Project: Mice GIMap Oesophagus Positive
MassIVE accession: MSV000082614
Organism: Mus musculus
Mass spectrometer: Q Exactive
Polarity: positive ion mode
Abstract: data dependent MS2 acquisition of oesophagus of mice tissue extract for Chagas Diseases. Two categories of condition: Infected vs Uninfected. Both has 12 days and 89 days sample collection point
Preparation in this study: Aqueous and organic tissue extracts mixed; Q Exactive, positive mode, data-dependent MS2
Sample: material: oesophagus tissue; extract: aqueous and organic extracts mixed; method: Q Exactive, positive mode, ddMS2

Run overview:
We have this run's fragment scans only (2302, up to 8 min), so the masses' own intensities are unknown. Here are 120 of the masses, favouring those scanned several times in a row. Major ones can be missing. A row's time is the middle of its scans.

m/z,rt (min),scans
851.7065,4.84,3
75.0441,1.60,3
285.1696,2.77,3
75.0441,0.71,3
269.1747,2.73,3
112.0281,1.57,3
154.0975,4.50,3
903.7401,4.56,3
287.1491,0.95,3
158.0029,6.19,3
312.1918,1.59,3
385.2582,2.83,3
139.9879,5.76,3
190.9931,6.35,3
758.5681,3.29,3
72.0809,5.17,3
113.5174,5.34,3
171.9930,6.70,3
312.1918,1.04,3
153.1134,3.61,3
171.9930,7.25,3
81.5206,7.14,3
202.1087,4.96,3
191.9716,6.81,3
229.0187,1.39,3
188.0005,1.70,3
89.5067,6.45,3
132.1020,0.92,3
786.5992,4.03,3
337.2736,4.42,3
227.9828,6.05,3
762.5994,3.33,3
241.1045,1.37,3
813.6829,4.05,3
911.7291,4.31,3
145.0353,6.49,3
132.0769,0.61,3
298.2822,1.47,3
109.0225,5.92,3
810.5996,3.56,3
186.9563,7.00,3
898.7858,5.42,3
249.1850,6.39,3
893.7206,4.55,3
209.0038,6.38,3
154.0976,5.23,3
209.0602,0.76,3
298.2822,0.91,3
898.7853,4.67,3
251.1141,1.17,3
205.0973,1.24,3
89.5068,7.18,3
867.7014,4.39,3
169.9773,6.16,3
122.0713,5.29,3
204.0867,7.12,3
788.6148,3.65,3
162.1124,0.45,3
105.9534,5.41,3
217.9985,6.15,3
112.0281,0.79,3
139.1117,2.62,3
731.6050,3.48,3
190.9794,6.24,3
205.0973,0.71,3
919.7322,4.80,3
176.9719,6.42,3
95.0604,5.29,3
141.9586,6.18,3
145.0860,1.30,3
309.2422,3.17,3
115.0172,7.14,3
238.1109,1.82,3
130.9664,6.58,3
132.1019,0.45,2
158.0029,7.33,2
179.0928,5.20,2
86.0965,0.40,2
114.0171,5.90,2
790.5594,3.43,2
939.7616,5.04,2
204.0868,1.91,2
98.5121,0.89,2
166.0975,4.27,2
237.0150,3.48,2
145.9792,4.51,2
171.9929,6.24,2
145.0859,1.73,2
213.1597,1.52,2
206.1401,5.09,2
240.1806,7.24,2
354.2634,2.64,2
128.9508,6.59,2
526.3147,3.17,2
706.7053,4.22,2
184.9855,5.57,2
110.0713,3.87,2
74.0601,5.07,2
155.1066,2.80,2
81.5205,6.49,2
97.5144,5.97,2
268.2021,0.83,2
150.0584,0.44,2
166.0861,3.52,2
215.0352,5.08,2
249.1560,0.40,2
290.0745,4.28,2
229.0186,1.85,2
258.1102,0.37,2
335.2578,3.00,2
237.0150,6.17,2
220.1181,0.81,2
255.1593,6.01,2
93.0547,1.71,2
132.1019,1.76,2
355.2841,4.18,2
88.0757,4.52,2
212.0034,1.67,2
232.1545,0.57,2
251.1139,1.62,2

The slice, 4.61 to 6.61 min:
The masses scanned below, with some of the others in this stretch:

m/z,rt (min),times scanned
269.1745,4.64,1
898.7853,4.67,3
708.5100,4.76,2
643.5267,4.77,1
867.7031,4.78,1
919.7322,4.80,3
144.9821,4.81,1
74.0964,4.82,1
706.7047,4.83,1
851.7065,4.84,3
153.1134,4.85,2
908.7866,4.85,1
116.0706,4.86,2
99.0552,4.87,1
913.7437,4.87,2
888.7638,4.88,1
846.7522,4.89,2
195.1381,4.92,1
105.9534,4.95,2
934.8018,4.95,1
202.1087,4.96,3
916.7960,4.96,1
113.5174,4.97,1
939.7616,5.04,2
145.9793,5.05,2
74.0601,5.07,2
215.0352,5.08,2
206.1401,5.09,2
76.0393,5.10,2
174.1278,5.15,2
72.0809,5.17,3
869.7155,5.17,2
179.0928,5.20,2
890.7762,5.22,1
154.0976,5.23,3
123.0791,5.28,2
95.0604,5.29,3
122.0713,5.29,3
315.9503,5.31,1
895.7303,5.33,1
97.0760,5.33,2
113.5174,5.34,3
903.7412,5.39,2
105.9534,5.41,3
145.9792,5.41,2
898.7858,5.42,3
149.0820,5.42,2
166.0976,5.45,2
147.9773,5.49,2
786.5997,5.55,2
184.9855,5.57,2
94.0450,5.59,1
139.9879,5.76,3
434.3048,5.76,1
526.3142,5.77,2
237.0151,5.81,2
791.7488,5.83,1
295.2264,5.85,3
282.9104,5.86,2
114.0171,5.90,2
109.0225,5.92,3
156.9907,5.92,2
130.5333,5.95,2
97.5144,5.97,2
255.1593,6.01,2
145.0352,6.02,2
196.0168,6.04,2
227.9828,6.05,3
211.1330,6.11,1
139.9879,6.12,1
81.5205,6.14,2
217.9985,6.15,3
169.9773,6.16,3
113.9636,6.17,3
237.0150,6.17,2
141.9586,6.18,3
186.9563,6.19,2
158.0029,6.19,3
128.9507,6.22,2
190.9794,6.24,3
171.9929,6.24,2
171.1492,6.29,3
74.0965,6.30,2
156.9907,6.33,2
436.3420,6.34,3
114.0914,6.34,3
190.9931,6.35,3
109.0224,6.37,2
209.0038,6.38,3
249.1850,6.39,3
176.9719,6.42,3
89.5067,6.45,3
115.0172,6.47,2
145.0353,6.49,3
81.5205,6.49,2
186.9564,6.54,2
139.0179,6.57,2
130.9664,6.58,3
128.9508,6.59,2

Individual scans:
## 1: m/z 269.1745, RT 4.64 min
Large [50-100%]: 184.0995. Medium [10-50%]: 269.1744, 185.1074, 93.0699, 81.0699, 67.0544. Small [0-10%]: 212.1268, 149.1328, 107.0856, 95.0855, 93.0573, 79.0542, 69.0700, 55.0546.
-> Composition C15H25O4+; not identified further. Some main peaks are unassigned, so the spectrum may be mixed.

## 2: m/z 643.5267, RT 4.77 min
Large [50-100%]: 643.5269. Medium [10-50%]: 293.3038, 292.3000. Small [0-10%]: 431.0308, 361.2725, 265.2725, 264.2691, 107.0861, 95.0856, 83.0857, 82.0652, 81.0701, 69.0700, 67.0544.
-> Composition C39H72NaO5+; not identified further. Another ion of the same compound would help confirm this.

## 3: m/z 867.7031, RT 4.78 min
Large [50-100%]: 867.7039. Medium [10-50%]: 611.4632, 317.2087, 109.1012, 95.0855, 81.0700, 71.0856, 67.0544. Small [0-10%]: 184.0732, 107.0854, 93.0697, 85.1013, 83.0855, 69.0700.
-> Low-mass fragments fit 109.1012 C8H13+, 107.0854 C8H11+, 95.0855 C7H11+, 93.0697 C7H9+, 85.1013 C6H13+, 83.0855 C6H11+, 81.0700 C6H9+, 71.0856 C5H11+, 69.0700 C5H9+, 67.0544 C5H7+. No confident formula. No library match.

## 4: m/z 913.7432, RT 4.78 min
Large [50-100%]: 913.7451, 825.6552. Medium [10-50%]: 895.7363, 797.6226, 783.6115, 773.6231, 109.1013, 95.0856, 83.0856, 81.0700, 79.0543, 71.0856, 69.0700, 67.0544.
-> Low-mass fragments fit 109.1013 C8H13+, 95.0856 C7H11+, 83.0856 C6H11+, 81.0700 C6H9+, 79.0543 C6H7+, 71.0856 C5H11+, 69.0700 C5H9+, 67.0544 C5H7+. No confident formula. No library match.

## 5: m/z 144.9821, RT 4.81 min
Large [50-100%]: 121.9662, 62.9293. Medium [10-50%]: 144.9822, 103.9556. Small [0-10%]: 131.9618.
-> Likely inorganic or metal-containing ion. Confidence 0.80.

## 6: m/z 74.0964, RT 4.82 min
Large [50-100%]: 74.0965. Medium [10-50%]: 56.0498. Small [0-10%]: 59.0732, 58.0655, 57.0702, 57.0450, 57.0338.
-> Likely formula C4H11N ([M+H]+, ion C4H12N+).

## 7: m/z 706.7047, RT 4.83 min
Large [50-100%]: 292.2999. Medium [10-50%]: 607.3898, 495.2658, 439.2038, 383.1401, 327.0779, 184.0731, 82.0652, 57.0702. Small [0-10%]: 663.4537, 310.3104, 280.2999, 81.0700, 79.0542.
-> A weak lead: Cer 46:1;O2, C46H91NO3, [M+H]+. Confidence 0.58.
Annotated peaks:
m/z 310.3104 C20H40NO+
m/z 292.2999 C20H38N+
m/z 280.2999 C19H38N+
m/z 82.0652 C5H8N+
m/z 81.0700 C6H9+
m/z 79.0542 C6H7+
m/z 57.0702 C4H9+

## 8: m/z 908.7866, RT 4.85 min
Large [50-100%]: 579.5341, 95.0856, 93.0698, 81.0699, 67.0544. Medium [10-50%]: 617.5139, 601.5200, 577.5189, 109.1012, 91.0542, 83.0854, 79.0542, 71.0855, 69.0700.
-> Low-mass fragments fit 109.1012 C8H13+, 95.0856 C7H11+, 93.0698 C7H9+, 91.0542 C7H7+, 83.0854 C6H11+, 81.0699 C6H9+, 79.0542 C6H7+, 71.0855 C5H11+, 69.0700 C5H9+, 67.0544 C5H7+. Often a marker: 91.0542 (benzyl or tropylium); isomers are possible. No confident formula. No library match.

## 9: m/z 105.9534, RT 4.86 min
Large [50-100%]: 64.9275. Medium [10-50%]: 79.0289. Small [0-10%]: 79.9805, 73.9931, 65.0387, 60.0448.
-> No confident formula. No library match.

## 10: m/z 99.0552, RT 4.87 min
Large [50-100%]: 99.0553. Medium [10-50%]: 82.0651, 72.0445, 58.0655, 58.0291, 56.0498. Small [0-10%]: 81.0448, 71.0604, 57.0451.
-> Ion formula probably C4H7N2O+. Confidence 0.75.
Annotated peaks:
m/z 99.0553 C4H7N2O+ precursor
m/z 81.0448 C4H5N2+
m/z 72.0445 C3H6NO+
m/z 71.0604 C3H7N2+
m/z 58.0291 C2H4NO+
m/z 57.0451 C2H5N2+
m/z 56.0498 C3H6N+

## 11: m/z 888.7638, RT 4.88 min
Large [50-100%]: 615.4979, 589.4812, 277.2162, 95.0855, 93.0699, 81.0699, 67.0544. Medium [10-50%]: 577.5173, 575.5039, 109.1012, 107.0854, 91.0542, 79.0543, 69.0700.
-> Ion formula probably C55H102NO7+.
Annotated peaks:
m/z 615.4979 C39H67O5+
m/z 589.4812 C37H65O5+
m/z 577.5173 C37H69O4+
m/z 575.5039 C37H67O4+
m/z 277.2162 C18H29O2+
m/z 109.1012 C8H13+
m/z 107.0854 C8H11+
m/z 95.0855 C7H11+
m/z 93.0699 C7H9+
m/z 91.0542 C7H7+
m/z 81.0699 C6H9+
m/z 79.0543 C6H7+
m/z 69.0700 C5H9+
m/z 67.0544 C5H7+

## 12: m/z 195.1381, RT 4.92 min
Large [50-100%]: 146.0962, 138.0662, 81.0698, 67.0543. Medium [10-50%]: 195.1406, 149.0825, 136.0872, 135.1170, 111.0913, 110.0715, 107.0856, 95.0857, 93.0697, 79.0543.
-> Mass differences fit C2H4O2 to 135.1170. Low-mass fragments fit 138.0662 C6H8N3O+, 135.1170 C10H15+, 107.0856 C8H11+, 95.0857 C7H11+, 93.0697 C7H9+, 81.0698 C6H9+, 79.0543 C6H7+, 67.0543 C5H7+. No confident formula. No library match.

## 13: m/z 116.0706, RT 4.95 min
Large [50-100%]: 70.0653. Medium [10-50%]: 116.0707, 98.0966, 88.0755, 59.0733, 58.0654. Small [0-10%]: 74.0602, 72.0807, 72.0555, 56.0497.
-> [M+H]+ of C5H9NO2, probably Proline, O=C(O)C1CCCN1. Confidence 0.80.
Annotated peaks:
m/z 116.0707 C5H10NO2+ precursor
m/z 88.0755 C4H10NO+
m/z 74.0602 C3H8NO+
m/z 72.0807 C4H10N+
m/z 70.0653 C4H8N+ pyrrolinium (proline/pyrrolidine immonium)
m/z 58.0654 C3H8N+
Chance of each structure for C5H9NO2 [M+H]+:
Proline, O=C(O)C1CCCN1: 0.80
none of these: 0.20

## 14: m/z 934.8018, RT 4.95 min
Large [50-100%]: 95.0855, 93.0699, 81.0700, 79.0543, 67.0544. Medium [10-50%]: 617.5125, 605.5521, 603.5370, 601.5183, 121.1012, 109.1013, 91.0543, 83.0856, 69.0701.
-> Low-mass fragments fit 121.1012 C9H13+, 109.1013 C8H13+, 95.0855 C7H11+, 93.0699 C7H9+, 91.0543 C7H7+, 83.0856 C6H11+, 81.0700 C6H9+, 79.0543 C6H7+, 69.0701 C5H9+, 67.0544 C5H7+. Often a marker: 91.0543 (benzyl or tropylium); isomers are possible. No confident formula. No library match.

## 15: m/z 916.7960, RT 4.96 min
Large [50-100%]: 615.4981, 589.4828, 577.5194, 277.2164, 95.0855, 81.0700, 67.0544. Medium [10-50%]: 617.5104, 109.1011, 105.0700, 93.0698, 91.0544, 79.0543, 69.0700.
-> Ion formula probably C57H106NO7+.
Annotated peaks:
m/z 615.4981 C39H67O5+
m/z 589.4828 C37H65O5+
m/z 577.5194 C37H69O4+
m/z 277.2164 C18H29O2+
m/z 109.1011 C8H13+
m/z 105.0700 C8H9+
m/z 95.0855 C7H11+
m/z 93.0698 C7H9+
m/z 91.0544 C7H7+
m/z 81.0700 C6H9+
m/z 79.0543 C6H7+
m/z 69.0700 C5H9+
m/z 67.0544 C5H7+

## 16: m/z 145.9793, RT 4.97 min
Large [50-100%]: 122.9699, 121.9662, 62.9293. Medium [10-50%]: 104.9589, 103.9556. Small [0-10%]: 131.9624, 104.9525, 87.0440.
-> Likely inorganic or metal-containing ion. Confidence 0.80.

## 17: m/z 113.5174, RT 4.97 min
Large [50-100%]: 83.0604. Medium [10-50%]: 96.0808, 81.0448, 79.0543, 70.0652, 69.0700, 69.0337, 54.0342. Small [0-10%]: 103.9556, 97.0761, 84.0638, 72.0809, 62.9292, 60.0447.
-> No confident formula. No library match.

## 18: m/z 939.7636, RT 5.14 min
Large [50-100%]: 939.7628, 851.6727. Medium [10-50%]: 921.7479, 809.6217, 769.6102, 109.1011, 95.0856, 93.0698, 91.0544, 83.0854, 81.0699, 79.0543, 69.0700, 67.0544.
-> Ion formula probably C57H104NaO8+.
Annotated peaks:
m/z 939.7628 C57H104NaO8+ precursor
m/z 851.6727 C52H92NaO7+
m/z 109.1011 C8H13+
m/z 95.0856 C7H11+
m/z 93.0698 C7H9+
m/z 91.0544 C7H7+
m/z 83.0854 C6H11+
m/z 81.0699 C6H9+
m/z 79.0543 C6H7+
m/z 69.0700 C5H9+
m/z 67.0544 C5H7+

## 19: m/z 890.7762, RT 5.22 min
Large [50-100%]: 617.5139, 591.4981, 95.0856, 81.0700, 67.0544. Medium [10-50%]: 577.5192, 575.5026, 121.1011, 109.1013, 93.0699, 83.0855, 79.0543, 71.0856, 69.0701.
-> Low-mass fragments fit 121.1011 C9H13+, 109.1013 C8H13+, 95.0856 C7H11+, 93.0699 C7H9+, 83.0855 C6H11+, 81.0700 C6H9+, 79.0543 C6H7+, 71.0856 C5H11+, 69.0701 C5H9+, 67.0544 C5H7+. No confident formula. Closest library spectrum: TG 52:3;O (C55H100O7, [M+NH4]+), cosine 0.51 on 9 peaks; too weak to name it. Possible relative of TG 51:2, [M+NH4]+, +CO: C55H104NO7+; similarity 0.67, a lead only.

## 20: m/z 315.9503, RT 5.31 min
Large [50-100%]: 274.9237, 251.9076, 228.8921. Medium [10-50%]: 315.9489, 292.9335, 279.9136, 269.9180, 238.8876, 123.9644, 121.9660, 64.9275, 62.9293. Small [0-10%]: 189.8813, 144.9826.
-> Likely inorganic or metal-containing ion. Confidence 0.80.

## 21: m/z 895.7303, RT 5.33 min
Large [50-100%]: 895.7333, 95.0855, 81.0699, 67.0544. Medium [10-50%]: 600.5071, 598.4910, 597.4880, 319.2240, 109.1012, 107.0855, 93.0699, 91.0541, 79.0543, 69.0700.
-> Ion formula probably C55H100NaO7+.
Annotated peaks:
m/z 895.7333 C55H100NaO7+ precursor
m/z 598.4910 C37H67NaO4+•
m/z 319.2240 C18H32NaO3+
m/z 109.1012 C8H13+
m/z 107.0855 C8H11+
m/z 95.0855 C7H11+
m/z 93.0699 C7H9+
m/z 91.0541 C7H7+
m/z 81.0699 C6H9+
m/z 79.0543 C6H7+
m/z 69.0700 C5H9+
m/z 67.0544 C5H7+

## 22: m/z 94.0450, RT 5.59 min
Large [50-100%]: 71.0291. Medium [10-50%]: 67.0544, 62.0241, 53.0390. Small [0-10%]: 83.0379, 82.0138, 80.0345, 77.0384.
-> No confident formula. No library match.

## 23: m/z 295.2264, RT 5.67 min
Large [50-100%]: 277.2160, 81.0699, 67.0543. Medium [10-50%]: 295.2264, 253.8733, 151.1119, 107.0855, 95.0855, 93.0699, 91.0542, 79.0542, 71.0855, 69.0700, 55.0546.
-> Likely formula C18H30O3 ([M+H]+, ion C18H31O3+). Confidence 0.96.
Annotated peaks:
m/z 295.2264 C18H31O3+ precursor
m/z 277.2160 C18H29O2+
m/z 151.1119 C10H15O+
m/z 107.0855 C8H11+
m/z 95.0855 C7H11+
m/z 93.0699 C7H9+
m/z 91.0542 C7H7+
m/z 81.0699 C6H9+
m/z 79.0542 C6H7+
m/z 71.0855 C5H11+
m/z 69.0700 C5H9+
m/z 67.0543 C5H7+
m/z 55.0546 C4H7+

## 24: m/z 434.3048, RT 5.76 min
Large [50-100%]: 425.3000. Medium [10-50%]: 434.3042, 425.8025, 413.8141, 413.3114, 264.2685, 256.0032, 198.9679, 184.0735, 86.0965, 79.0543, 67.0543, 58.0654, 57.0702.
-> Low-mass fragments fit 86.0965 C5H12N+, 79.0543 C6H7+, 67.0543 C5H7+, 58.0654 C3H8N+, 57.0702 C4H9+. No confident formula. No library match.

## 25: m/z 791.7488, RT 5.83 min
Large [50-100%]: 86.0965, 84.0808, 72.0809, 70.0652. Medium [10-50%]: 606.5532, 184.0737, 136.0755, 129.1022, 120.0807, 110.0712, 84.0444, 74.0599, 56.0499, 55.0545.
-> Low-mass fragments fit 136.0755 C8H10NO+, 129.1022 C6H13N2O+, 120.0807 C8H10N+, 110.0712 C5H8N3+, 86.0965 C5H12N+, 84.0808 C5H10N+, 84.0444 C4H6NO+, 74.0599 C3H8NO+, 72.0809 C4H10N+, 70.0652 C4H8N+, 56.0499 C3H6N+, 55.0545 C4H7+. Often a marker: 136.0755 (tyrosine immonium), 120.0807 (phenylalanine immonium), 110.0712 (histidine immonium); isomers are possible. No confident formula. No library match.

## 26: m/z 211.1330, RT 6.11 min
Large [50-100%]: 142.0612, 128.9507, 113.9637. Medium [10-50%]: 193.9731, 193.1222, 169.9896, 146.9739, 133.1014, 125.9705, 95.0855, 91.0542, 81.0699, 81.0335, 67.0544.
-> Likely formula C12H18O3 ([M+H]+, ion C12H19O3+). Confidence 0.76.
Annotated peaks:
m/z 193.1222 C12H17O2+
m/z 133.1014 C10H13+
m/z 95.0855 C7H11+
m/z 91.0542 C7H7+
m/z 81.0699 C6H9+
m/z 81.0335 C5H5O+
m/z 67.0544 C5H7+

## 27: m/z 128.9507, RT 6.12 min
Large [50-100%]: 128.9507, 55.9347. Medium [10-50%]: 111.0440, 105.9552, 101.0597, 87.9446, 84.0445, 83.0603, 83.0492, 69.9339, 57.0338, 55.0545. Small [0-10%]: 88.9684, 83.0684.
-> Ion formula probably C2H3Cl2O2+.

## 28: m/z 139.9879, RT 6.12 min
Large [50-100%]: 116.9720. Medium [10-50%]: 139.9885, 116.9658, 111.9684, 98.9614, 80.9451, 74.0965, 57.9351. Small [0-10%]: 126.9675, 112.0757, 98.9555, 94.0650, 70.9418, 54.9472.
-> Likely inorganic or metal-containing ion. This scan alone may not settle the call. Confidence 0.78.

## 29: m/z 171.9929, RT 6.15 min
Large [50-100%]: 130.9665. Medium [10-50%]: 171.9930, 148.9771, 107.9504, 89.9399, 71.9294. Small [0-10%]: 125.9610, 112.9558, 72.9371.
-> Likely inorganic or metal-containing ion. Confidence 0.80.

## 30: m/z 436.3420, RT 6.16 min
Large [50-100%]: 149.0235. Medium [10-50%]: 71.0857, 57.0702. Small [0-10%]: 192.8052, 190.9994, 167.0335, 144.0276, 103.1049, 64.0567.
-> Likely formula C26H42O4 ([M+NH4]+, ion C26H46NO4+). Confidence 0.91. Class: Benzene and substituted derivatives.
Annotated peaks:
m/z 167.0335 C8H7O4+
m/z 149.0235 C8H5O3+
m/z 71.0857 C5H11+
m/z 57.0702 C4H9+
Chance of each structure for C26H42O4 [M+NH4]+:
Dinonyl phthalate, CCCCCCCCCOC(=O)c1ccccc1C(=O)OCCCCCCCCC: 0.11
Octyl decyl phthalate, CCCCCCCCCCOC(=O)c1ccccc1C(=O)OCCCCCCCC: 0.05
1-O-heptyl 2-O-undecyl benzene-1,2-dicarboxylate, CCCCCCCCCCCOC(=O)c1ccccc1C(=O)OCCCCCCC: 0.04
bis(2-ethylheptyl) benzene-1,2-dicarboxylate, CCCCCC(CC)COC(=O)c1ccccc1C(=O)OCC(CC)CCCCC: 0.03
none of these: 0.77

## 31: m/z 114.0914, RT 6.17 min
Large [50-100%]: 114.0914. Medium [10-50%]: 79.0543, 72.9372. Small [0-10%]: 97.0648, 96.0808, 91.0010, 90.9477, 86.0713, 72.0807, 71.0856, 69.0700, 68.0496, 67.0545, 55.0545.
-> Likely formula C6H11NO ([M+H]+, ion C6H12NO+). Confidence 0.76.
Annotated peaks:
m/z 114.0914 C6H12NO+ precursor
m/z 97.0648 C6H9O+
m/z 96.0808 C6H10N+
m/z 79.0543 C6H7+
m/z 72.0807 C4H10N+
m/z 71.0856 C5H11+
m/z 69.0700 C5H9+
m/z 68.0496 C4H6N+
m/z 67.0545 C5H7+
m/z 55.0545 C4H7+
Chance of each structure:
Caprolactam, OC1=NCCCCC1 as [M+H]+: 0.34
Aminocaproic acid, NCCCCCC(=O)O as [M+H-H2O]+: 0.04
none of these: 0.62

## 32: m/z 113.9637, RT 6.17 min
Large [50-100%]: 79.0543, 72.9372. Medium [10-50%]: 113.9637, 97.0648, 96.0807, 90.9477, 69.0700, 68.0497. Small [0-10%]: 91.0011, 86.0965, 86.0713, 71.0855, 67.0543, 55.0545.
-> Probably not a sample metabolite as such: iron adduct ion, FeC2H4NO+. Confidence 0.97.

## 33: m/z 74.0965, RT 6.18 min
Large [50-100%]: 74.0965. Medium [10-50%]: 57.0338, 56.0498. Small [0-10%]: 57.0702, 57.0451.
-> Ion formula probably C4H12N+.

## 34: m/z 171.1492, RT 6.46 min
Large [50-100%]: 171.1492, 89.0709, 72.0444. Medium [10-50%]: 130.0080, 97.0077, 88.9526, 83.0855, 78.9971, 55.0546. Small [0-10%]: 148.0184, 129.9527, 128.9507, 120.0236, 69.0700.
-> Likely formula C9H18N2O ([M+H]+, ion C9H19N2O+). Confidence 0.91.
Annotated peaks:
m/z 171.1492 C9H19N2O+ precursor
m/z 89.0709 C3H9N2O+
m/z 83.0855 C6H11+
m/z 72.0444 C3H6NO+
m/z 69.0700 C5H9+
m/z 55.0546 C4H7+
Chance of each structure for C9H18N2O [M+H]+:
3-Cyclohexyl-1,1-dimethylurea, CN(C)C(=O)NC1CCCCC1: 0.25
none of these: 0.75

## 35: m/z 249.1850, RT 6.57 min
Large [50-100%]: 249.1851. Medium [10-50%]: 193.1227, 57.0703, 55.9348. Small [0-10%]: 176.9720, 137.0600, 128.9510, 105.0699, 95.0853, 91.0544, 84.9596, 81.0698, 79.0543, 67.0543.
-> Composition C16H25O2+; not identified further. Confidence 0.99.
Annotated peaks:
m/z 249.1851 C16H25O2+ precursor
m/z 193.1227 C12H17O2+
m/z 137.0600 C8H9O2+
m/z 105.0699 C8H9+
m/z 95.0853 C7H11+
m/z 91.0544 C7H7+
m/z 81.0698 C6H9+
m/z 79.0543 C6H7+
m/z 67.0543 C5H7+
m/z 57.0703 C4H9+

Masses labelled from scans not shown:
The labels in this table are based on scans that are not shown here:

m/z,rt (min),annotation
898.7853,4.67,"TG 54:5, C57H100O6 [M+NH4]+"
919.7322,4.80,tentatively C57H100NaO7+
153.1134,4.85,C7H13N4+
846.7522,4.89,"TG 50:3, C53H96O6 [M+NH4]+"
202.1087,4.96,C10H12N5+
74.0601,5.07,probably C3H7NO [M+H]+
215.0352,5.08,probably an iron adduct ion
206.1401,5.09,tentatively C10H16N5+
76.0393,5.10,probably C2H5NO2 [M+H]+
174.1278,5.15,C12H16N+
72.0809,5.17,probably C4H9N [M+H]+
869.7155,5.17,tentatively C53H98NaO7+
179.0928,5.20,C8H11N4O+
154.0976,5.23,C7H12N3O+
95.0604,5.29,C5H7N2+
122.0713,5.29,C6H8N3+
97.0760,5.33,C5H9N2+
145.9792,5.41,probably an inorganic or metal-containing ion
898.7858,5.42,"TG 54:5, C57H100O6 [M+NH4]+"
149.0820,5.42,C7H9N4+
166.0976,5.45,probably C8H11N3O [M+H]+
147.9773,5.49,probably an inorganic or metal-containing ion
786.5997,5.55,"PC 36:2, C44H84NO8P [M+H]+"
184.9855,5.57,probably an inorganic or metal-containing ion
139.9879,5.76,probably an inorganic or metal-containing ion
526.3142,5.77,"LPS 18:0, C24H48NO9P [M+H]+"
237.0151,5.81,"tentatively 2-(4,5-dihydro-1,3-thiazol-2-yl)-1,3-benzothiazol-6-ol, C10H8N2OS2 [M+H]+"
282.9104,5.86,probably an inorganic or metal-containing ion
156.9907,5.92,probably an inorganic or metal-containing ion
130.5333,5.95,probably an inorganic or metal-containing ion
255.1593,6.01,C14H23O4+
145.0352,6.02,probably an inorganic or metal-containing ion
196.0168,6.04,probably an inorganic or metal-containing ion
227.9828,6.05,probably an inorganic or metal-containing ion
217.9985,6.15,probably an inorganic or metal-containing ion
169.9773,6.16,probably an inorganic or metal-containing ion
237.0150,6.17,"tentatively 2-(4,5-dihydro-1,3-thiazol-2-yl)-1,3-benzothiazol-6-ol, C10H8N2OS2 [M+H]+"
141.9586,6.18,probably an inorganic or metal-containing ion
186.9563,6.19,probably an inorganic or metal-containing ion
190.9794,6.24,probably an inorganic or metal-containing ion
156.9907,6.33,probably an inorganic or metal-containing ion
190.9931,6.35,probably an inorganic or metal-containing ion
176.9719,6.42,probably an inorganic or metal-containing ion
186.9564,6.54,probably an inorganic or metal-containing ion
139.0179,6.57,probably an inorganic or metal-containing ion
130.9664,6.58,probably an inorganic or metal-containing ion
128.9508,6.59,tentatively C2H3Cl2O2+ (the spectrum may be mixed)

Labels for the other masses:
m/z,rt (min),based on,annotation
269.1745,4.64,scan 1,probably C15H25O4+ (the spectrum may be mixed)
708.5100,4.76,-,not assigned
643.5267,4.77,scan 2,probably C39H72NaO5+
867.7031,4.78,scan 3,not assigned
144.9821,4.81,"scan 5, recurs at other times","probably an inorganic or metal-containing ion (perhaps background, or a peak's tail)"
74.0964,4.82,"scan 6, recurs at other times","probably C4H11N [M+H]+ (perhaps background, or a peak's tail)"
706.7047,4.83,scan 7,"tentatively Cer 46:1;O2, C46H91NO3 [M+H]+"
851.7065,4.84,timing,probably [M+Na]+ of the molecule that gives 846.7522 (TG 50:3)
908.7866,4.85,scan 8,not assigned
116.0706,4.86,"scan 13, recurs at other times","likely Proline, C5H9NO2 [M+H]+ (perhaps background, or a peak's tail)"
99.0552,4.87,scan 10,tentatively C4H7N2O+
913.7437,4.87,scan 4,not assigned
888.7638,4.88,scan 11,tentatively C55H102NO7+
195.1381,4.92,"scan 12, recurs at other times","not assigned (perhaps background, or a peak's tail)"
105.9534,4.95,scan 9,not assigned
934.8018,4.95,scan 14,not assigned
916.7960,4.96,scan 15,tentatively C57H106NO7+
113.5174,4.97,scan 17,not assigned
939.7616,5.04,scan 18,tentatively C57H104NaO8+
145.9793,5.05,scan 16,probably an inorganic or metal-containing ion
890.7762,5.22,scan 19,not assigned
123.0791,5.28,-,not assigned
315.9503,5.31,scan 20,probably an inorganic or metal-containing ion
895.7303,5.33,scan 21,tentatively C55H100NaO7+
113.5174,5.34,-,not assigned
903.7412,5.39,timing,probably [M+Na]+ of the molecule that gives 898.7858 (TG 54:5)
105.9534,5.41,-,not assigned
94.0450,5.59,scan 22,not assigned
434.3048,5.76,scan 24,not assigned
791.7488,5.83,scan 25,not assigned
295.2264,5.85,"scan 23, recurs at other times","probably C18H30O3 [M+H]+ (perhaps background, or a peak's tail)"
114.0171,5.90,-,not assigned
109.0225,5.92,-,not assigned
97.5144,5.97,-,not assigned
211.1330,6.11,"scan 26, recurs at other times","probably C12H18O3 [M+H]+ (perhaps background, or a peak's tail)"
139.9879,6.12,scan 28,probably an inorganic or metal-containing ion
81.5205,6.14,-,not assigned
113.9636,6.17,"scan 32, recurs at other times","probably an iron adduct ion (perhaps background, or a peak's tail)"
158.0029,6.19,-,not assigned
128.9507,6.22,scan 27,tentatively C2H3Cl2O2+
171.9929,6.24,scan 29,probably an inorganic or metal-containing ion
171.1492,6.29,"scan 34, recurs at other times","probably C9H18N2O [M+H]+ (perhaps background, or a peak's tail)"
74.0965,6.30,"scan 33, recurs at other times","tentatively C4H12N+ (perhaps background, or a peak's tail)"
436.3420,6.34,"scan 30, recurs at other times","probably C26H42O4 [M+NH4]+ (perhaps background, or a peak's tail)"
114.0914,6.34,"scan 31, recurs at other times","probably C6H11NO [M+H]+ (perhaps background, or a peak's tail)"
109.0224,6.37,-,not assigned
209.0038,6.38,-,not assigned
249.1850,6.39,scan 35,C16H25O2+
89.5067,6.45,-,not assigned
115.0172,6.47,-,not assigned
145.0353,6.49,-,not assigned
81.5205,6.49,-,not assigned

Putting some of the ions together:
- At 4.89 min, 2 masses probably come from one molecule, TG 50:3 (C53H96O6): 846.7522 [M+NH4]+ and 851.7065 [M+Na]+.
- At 5.42 min, 2 masses probably come from one molecule, TG 54:5 (C57H100O6): 898.7858 [M+NH4]+ and 903.7412 [M+Na]+.